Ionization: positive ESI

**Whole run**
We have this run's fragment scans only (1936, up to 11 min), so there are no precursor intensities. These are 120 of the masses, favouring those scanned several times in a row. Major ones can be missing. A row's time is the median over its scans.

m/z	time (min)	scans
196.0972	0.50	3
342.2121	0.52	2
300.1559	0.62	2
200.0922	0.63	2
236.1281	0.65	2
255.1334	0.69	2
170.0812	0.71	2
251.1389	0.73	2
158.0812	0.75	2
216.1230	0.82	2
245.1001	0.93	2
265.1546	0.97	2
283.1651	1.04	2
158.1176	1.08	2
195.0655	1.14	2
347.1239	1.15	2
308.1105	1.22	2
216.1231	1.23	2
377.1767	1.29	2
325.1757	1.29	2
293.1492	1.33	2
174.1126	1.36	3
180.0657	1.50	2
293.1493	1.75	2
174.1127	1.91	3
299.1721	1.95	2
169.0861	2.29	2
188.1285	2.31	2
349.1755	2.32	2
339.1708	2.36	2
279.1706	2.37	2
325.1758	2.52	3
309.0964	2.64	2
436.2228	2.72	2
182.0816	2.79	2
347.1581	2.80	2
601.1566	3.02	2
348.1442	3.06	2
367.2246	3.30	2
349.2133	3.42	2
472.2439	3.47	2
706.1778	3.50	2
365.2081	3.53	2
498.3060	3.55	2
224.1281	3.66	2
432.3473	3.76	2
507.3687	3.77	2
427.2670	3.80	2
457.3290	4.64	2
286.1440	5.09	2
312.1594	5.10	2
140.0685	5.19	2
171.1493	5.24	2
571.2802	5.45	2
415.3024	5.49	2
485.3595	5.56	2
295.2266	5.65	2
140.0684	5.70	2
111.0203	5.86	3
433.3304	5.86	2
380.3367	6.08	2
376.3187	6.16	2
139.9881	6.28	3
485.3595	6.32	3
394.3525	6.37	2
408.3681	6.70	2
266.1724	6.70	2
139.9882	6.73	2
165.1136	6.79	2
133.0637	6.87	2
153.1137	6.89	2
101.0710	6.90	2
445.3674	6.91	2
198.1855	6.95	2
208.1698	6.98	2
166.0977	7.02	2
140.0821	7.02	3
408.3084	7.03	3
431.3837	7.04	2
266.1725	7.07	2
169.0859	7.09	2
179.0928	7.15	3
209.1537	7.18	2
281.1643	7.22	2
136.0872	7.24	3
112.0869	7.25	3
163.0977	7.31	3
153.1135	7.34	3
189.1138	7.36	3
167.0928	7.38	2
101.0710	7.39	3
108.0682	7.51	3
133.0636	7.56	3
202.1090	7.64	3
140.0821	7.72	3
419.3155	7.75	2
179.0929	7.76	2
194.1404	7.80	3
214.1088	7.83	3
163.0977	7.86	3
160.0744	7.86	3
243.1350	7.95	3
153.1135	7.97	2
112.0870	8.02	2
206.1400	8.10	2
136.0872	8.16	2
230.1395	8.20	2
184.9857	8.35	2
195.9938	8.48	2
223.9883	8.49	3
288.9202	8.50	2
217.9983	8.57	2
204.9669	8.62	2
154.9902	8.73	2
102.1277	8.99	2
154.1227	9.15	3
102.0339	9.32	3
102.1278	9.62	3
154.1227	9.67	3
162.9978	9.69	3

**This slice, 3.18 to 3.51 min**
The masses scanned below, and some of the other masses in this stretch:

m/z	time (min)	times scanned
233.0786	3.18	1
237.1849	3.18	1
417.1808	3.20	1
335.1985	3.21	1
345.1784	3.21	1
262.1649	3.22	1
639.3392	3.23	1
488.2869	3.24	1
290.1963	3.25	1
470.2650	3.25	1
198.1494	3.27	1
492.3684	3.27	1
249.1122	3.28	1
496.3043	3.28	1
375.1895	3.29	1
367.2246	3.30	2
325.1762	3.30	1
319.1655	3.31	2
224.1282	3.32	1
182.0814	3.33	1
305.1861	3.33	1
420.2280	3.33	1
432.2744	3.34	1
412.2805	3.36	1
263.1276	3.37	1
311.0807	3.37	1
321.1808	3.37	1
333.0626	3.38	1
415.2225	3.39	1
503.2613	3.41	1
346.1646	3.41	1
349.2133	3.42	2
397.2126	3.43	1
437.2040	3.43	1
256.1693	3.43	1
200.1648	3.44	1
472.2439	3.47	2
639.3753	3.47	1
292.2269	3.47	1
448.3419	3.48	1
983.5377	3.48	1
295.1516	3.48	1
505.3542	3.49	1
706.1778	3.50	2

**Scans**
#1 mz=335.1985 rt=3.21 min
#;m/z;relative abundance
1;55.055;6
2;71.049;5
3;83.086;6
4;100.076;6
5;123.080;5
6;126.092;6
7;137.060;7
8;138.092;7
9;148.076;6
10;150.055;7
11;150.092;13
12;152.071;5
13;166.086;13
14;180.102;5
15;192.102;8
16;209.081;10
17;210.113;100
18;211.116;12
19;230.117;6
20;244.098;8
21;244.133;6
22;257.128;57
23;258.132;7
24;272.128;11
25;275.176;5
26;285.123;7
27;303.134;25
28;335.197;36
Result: Reads as metal adduct ion.

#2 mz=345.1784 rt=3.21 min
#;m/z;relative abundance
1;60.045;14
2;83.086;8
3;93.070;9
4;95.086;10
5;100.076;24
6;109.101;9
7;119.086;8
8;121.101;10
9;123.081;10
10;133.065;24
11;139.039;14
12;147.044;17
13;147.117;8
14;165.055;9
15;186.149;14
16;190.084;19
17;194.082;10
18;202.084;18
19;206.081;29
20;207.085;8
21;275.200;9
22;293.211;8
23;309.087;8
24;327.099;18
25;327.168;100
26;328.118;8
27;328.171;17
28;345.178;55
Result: Tentative composition C17H26N2NaO4+.
Peak formulas, by exact mass:
- m/z 345.178 C17H26N2NaO4+ (precursor)
- m/z 327.168 C17H24N2NaO3+ (loss of H2O)
- m/z 206.081 C11H12NO3+
- m/z 202.084 C10H13NNaO2+
- m/z 194.082 C10H12NO3+
- m/z 190.084 C9H13NNaO2+
- m/z 186.149 C10H20NO2+
- m/z 165.055 C9H9O3+
- m/z 147.117 C11H15+
- m/z 147.044 C9H7O2+
- m/z 139.039 C7H7O3+
- m/z 133.065 C9H9O+
- m/z 123.081 C8H11O+
- m/z 121.101 C9H13+
- m/z 119.086 C9H11+
- m/z 109.101 C8H13+
- m/z 100.076 C5H10NO+
- m/z 95.086 C7H11+
- m/z 93.070 C7H9+
- m/z 83.086 C6H11+
- m/z 60.045 C2H6NO+

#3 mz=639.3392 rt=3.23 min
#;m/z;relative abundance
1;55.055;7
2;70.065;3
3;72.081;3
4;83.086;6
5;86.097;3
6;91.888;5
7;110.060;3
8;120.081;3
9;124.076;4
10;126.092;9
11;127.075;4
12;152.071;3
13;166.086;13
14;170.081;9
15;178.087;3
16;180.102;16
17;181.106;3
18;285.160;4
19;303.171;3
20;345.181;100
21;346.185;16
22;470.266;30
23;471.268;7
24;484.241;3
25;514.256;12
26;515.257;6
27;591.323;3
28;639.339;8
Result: C34H47N4O8+; most likely C34H46N4O8 as [M+H]+. No structure assigned. Class: Tetrapyrroles and derivatives.
Peak formulas, by exact mass:
- m/z 639.339 C34H47N4O8+ (precursor)
- m/z 514.256 C27H36N3O7+
- m/z 470.266 C26H36N3O5+
- m/z 345.181 C19H25N2O4+
- m/z 180.102 C10H14NO2+
- m/z 170.081 C8H12NO3+
- m/z 166.086 C9H12NO2+
- m/z 126.092 C7H12NO+
- m/z 83.086 C6H11+
- m/z 55.055 C4H7+

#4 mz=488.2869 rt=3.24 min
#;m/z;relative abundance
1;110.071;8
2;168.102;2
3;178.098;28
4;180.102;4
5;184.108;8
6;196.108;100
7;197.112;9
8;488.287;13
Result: Fragments with one fitting formula: 110.071 C5H8N3+. Ranked ion formulas (unconfirmed): C25H38N5O5+, score 0.33. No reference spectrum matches.

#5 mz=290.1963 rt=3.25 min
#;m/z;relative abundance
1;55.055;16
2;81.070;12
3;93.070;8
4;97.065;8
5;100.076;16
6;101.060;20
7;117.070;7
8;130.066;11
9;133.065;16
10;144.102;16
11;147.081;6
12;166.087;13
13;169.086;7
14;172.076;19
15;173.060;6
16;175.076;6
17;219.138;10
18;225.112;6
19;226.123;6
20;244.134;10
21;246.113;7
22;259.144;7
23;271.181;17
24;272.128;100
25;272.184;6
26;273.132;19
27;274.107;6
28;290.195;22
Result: Tentative composition C14H28NO5+. This ion alone may not settle the call.

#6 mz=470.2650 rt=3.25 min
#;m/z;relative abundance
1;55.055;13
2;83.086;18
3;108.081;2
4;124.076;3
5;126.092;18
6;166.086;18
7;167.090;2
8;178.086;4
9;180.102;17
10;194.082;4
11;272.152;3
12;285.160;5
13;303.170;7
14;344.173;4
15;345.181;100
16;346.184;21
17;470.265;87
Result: Tentative composition C26H36N3O5+. Possibly formed in the source.
Peak formulas, by exact mass:
- m/z 470.265 C26H36N3O5+ (precursor)
- m/z 345.181 C19H25N2O4+
- m/z 303.170 C17H23N2O3+
- m/z 285.160 C17H21N2O2+
- m/z 180.102 C10H14NO2+
- m/z 166.086 C9H12NO2+
- m/z 126.092 C7H12NO+
- m/z 83.086 C6H11+
- m/z 55.055 C4H7+

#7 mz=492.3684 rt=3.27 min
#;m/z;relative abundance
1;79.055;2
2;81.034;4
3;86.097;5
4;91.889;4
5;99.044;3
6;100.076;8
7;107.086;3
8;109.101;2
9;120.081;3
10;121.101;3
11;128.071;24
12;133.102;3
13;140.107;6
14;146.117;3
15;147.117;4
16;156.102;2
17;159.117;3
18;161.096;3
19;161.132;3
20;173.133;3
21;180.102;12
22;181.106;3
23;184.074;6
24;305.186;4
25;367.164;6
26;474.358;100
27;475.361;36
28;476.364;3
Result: Tentative composition C29H50NO5+.
Peak formulas, by exact mass:
- m/z 474.358 C29H48NO4+ (loss of H2O)
- m/z 180.102 C10H14NO2+
- m/z 140.107 C8H14NO+
- m/z 128.071 C6H10NO2+
- m/z 100.076 C5H10NO+
- m/z 86.097 C5H12N+

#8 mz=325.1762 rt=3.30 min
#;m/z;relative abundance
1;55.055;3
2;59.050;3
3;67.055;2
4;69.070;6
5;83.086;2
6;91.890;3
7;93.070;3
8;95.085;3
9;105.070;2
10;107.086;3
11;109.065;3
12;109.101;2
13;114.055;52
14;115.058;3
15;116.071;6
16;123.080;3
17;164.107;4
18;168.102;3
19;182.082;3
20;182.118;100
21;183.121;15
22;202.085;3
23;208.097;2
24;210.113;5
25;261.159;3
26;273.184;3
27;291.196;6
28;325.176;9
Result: Fragments with one fitting formula: 116.071 C5H10NO2+, 114.055 C5H8NO2+, 69.070 C5H9+. Ranked ion formulas (unconfirmed): C16H25N2O5+, score 0.09. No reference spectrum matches.

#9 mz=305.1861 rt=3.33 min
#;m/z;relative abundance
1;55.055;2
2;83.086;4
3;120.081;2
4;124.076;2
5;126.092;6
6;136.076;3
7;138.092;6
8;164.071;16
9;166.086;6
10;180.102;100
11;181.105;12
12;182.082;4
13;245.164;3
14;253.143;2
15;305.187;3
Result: Ranked ion formulas (unconfirmed): C17H25N2O3+, score 0.52. Top candidate: [M+H]+ of C17H24N2O3. Under C17H25N2O3+: assigned ions: 180.102 C10H14NO2+, 166.086 C9H12NO2+, 164.071 C9H10NO2+, 138.092 C8H12NO+, 126.092 C7H12NO+. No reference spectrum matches.

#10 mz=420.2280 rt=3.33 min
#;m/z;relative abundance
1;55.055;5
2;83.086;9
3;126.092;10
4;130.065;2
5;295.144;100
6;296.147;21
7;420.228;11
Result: C25H30N3O3+; most likely C25H29N3O3 as [M+H]+. No structure assigned.
Peak formulas, by exact mass:
- m/z 420.228 C25H30N3O3+ (precursor)
- m/z 295.144 C18H19N2O2+
- m/z 126.092 C7H12NO+
- m/z 83.086 C6H11+
- m/z 55.055 C4H7+

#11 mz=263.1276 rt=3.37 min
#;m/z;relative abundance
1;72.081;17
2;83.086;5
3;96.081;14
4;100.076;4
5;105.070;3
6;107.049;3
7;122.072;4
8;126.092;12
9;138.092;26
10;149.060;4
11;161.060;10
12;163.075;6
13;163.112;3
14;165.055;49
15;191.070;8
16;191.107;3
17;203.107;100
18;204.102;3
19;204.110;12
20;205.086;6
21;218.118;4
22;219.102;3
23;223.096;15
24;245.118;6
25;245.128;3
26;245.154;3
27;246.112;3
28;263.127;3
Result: C15H19O4+; most likely C15H18O4 as [M+H]+. No structure assigned.
Peak formulas, by exact mass:
- m/z 263.127 C15H19O4+ (precursor)
- m/z 245.118 C15H17O3+ (loss of H2O)
- m/z 223.096 C12H15O4+ (loss of C3H4)
- m/z 205.086 C12H13O3+ (loss of C3H6O)
- m/z 203.107 C13H15O2+ (loss of C2H4O2)
- m/z 191.070 C11H11O3+ (loss of C4H8O)
- m/z 165.055 C9H9O3+ (loss of C6H10O)
- m/z 163.075 C10H11O2+
- m/z 161.060 C10H9O2+
- m/z 149.060 C9H9O2+
- m/z 83.086 C6H11+

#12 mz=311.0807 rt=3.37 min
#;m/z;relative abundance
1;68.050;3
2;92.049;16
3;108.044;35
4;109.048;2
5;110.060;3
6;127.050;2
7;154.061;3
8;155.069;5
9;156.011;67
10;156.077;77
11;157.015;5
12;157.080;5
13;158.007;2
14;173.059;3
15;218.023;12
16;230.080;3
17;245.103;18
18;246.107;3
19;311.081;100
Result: [M+H]+ of Sulfadimethoxine (C12H14N4O4S); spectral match. COc1cc(NS(=O)(=O)c2ccc(N)cc2)nc(OC)n1 Alternative with the same formula: Sulfadoxine (COc1ncnc(NS(=O)(=O)c2ccc(N)cc2)c1OC).
Peak formulas, by exact mass:
- m/z 311.081 C12H15N4O4S+ (precursor)
- m/z 245.103 C12H13N4O2+ (loss of H2O2S)
- m/z 218.023 C6H8N3O4S+ (loss of C6H7N)
- m/z 156.077 C6H10N3O2+
- m/z 156.011 C6H6NO2S+
- m/z 154.061 C6H8N3O2+
- m/z 127.050 C5H7N2O2+
- m/z 110.060 C6H8NO+
- m/z 108.044 C6H6NO+
- m/z 92.049 C6H6N+

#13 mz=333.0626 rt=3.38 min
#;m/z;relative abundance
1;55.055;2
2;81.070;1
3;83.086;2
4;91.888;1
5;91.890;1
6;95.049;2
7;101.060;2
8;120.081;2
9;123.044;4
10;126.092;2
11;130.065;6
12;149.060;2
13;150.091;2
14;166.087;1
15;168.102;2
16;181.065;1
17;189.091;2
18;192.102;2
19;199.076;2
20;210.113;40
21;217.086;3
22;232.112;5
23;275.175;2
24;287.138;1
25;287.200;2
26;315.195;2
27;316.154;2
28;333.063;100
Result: Comes out with scan 12, and the two masses fit one molecule, C12H14N4O4S, as [M+H]+ there and [M+Na]+ here. That would make the ion C12H14N4NaO4S+.

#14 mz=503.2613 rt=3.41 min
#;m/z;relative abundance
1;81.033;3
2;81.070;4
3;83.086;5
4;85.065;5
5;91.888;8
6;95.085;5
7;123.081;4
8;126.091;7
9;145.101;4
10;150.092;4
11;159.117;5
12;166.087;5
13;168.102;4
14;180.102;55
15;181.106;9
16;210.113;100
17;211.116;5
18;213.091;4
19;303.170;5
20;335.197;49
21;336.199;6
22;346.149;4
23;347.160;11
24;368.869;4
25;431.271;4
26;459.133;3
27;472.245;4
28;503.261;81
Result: Tentative composition C26H40NaO8+. This ion alone may not settle the call. Much of the strong signal is not assigned to this ion.

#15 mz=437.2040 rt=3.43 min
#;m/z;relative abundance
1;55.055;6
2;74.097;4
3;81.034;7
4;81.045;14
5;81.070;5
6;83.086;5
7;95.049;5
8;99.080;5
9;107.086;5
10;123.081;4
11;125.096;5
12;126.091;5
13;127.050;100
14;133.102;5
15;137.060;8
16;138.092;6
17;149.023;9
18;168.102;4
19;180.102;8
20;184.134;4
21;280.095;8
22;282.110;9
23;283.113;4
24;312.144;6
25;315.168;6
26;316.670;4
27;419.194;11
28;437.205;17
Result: C23H30N2NaO5+; most likely C23H30N2O5 as [M+Na]+. No structure assigned. This ion alone may not settle the call.
Peak formulas, by exact mass:
- m/z 437.205 C23H30N2NaO5+ (precursor)
- m/z 419.194 C23H28N2NaO4+ (loss of H2O)
- m/z 315.168 C16H24N2NaO3+
- m/z 282.110 C15H17NNaO3+
- m/z 280.095 C15H15NNaO3+
- m/z 184.134 C10H18NO2+
- m/z 180.102 C10H14NO2+
- m/z 168.102 C9H14NO2+
- m/z 149.023 C8H5O3+
- m/z 138.092 C8H12NO+
- m/z 137.060 C8H9O2+
- m/z 133.102 C10H13+
- m/z 127.050 C5H7N2O2+
- m/z 126.091 C7H12NO+
- m/z 125.096 C8H13O+
- m/z 123.081 C8H11O+
- m/z 107.086 C8H11+
- m/z 99.080 C6H11O+
- m/z 95.049 C6H7O+
- m/z 83.086 C6H11+
- m/z 81.070 C6H9+
- m/z 81.045 C4H5N2+
- m/z 81.034 C5H5O+
- m/z 74.097 C4H12N+
- m/z 55.055 C4H7+

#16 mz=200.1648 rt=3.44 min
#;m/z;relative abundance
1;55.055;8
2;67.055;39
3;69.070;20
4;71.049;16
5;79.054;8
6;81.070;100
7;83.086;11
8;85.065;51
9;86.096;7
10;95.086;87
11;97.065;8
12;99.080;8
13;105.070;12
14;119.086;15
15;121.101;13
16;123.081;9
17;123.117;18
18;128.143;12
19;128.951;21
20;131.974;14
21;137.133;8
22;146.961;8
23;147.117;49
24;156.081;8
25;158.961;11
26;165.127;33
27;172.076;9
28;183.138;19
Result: Tentative composition C11H22NO2+. A better scan would help confirm this.
Peak formulas, by exact mass:
- m/z 183.138 C11H19O2+ (loss of NH3)
- m/z 165.127 C11H17O+ (loss of H2O + NH3)
- m/z 147.117 C11H15+ (loss of 2 H2O + NH3)
- m/z 137.133 C10H17+ (loss of CH5NO2)
- m/z 123.117 C9H15+ (loss of C2H7NO2)
- m/z 123.081 C8H11O+
- m/z 121.101 C9H13+
- m/z 119.086 C9H11+
- m/z 105.070 C8H9+
- m/z 99.080 C6H11O+
- m/z 97.065 C6H9O+
- m/z 95.086 C7H11+
- m/z 85.065 C5H9O+
- m/z 83.086 C6H11+
- m/z 81.070 C6H9+
- m/z 79.054 C6H7+
- m/z 71.049 C4H7O+
- m/z 69.070 C5H9+
- m/z 67.055 C5H7+
- m/z 55.055 C4H7+

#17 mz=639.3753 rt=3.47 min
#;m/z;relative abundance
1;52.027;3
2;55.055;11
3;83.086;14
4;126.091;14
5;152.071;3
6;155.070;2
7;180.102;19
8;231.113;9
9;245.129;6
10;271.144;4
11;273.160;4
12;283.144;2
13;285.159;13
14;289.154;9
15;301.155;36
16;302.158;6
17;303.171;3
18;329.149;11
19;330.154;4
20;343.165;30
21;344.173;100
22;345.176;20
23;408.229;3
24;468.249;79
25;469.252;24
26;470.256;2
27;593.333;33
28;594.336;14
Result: Tentative composition C35H51N4O7+.
Peak formulas, by exact mass:
- m/z 593.333 C33H45N4O6+ (loss of C2H6O)
- m/z 468.249 C26H34N3O5+
- m/z 344.173 C19H24N2O4+•
- m/z 343.165 C19H23N2O4+
- m/z 329.149 C18H21N2O4+
- m/z 301.155 C17H21N2O3+
- m/z 289.154 C16H21N2O3+
- m/z 285.159 C17H21N2O2+
- m/z 271.144 C16H19N2O2+
- m/z 245.129 C14H17N2O2+
- m/z 231.113 C13H15N2O2+
- m/z 180.102 C10H14NO2+
- m/z 126.091 C7H12NO+
- m/z 83.086 C6H11+
- m/z 55.055 C4H7+

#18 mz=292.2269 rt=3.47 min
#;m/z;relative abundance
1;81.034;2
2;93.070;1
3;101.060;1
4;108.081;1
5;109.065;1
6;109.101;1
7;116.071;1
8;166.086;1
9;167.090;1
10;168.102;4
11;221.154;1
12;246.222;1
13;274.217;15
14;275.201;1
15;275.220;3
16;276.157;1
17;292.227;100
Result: Ion formula C18H30NO2+; adduct and structure open. A better scan would help confirm this.
Peak formulas, by exact mass:
- m/z 292.227 C18H30NO2+ (precursor)
- m/z 275.201 C18H27O2+ (loss of NH3)
- m/z 274.217 C18H28NO+ (loss of H2O)
- m/z 246.222 C17H28N+ (loss of CH2O2)
- m/z 221.154 C14H21O2+ (loss of C4H9N)
- m/z 168.102 C9H14NO2+
- m/z 166.086 C9H12NO2+
- m/z 116.071 C5H10NO2+
- m/z 108.081 C7H10N+
- m/z 101.060 C5H9O2+
- m/z 81.034 C5H5O+

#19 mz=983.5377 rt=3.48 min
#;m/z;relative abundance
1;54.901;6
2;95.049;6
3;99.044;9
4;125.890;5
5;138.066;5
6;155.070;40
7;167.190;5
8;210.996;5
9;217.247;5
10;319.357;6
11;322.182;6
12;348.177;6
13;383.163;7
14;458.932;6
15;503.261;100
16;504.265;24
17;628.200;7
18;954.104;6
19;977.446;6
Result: Fragments with one fitting formula: 155.070 C8H11O3+, 138.066 C6H8N3O+, 99.044 C5H7O2+, 95.049 C6H7O+. No confident formula. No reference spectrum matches.

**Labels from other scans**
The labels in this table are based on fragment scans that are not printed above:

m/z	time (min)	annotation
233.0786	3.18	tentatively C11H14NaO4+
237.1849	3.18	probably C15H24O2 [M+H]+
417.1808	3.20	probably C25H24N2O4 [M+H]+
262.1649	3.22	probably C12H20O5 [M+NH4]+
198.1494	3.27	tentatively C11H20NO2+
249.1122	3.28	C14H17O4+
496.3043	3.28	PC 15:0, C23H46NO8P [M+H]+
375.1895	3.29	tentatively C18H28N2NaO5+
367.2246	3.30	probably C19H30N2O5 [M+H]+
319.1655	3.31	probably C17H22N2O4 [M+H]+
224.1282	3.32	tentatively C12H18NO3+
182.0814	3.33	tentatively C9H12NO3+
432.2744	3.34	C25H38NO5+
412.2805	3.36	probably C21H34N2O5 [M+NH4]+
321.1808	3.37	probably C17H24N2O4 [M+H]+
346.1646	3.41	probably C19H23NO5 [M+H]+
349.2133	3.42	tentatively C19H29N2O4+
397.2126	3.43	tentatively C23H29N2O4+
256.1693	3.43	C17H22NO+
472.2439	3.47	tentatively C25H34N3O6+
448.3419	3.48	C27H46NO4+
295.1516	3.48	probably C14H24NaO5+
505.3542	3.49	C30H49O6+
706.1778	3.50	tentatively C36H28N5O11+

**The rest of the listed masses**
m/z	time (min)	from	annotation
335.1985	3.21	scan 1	probably a metal adduct ion
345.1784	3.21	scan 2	tentatively C17H26N2NaO4+
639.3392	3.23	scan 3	probably C34H46N4O8 [M+H]+
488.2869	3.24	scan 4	unknown
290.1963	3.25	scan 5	tentatively C14H28NO5+
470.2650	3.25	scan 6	tentatively C26H36N3O5+
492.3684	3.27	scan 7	tentatively C29H50NO5+
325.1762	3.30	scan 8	unknown
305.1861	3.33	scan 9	unknown
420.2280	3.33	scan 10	probably C25H29N3O3 [M+H]+
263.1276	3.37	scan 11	probably C15H18O4 [M+H]+
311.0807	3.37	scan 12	putatively Sulfadimethoxine or an isomer, C12H14N4O4S [M+H]+, often an added standard
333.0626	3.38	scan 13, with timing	probably [M+Na]+ of the molecule that gives 311.0807 (putatively Sulfadimethoxine or an isomer), often an added standard
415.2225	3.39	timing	probably [M+H]+ of the molecule that gives 437.2040 (C23H30N2O5)
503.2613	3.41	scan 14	tentatively C26H40NaO8+ (the spectrum may be mixed)
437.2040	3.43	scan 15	probably C23H30N2O5 [M+Na]+
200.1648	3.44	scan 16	tentatively C11H22NO2+
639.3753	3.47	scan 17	tentatively C35H51N4O7+
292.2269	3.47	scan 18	probably C18H30NO2+
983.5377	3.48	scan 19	unknown

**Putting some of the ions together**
- At 3.37 min, 2 masses probably come from one molecule, putatively Sulfadimethoxine or an isomer (C12H14N4O4S), often an added standard: 311.0807 [M+H]+ and 333.0626 [M+Na]+.
- At 3.43 min, 2 masses probably come from one molecule, C23H30N2O5: 437.2040 [M+Na]+ and 415.2225 [M+H]+.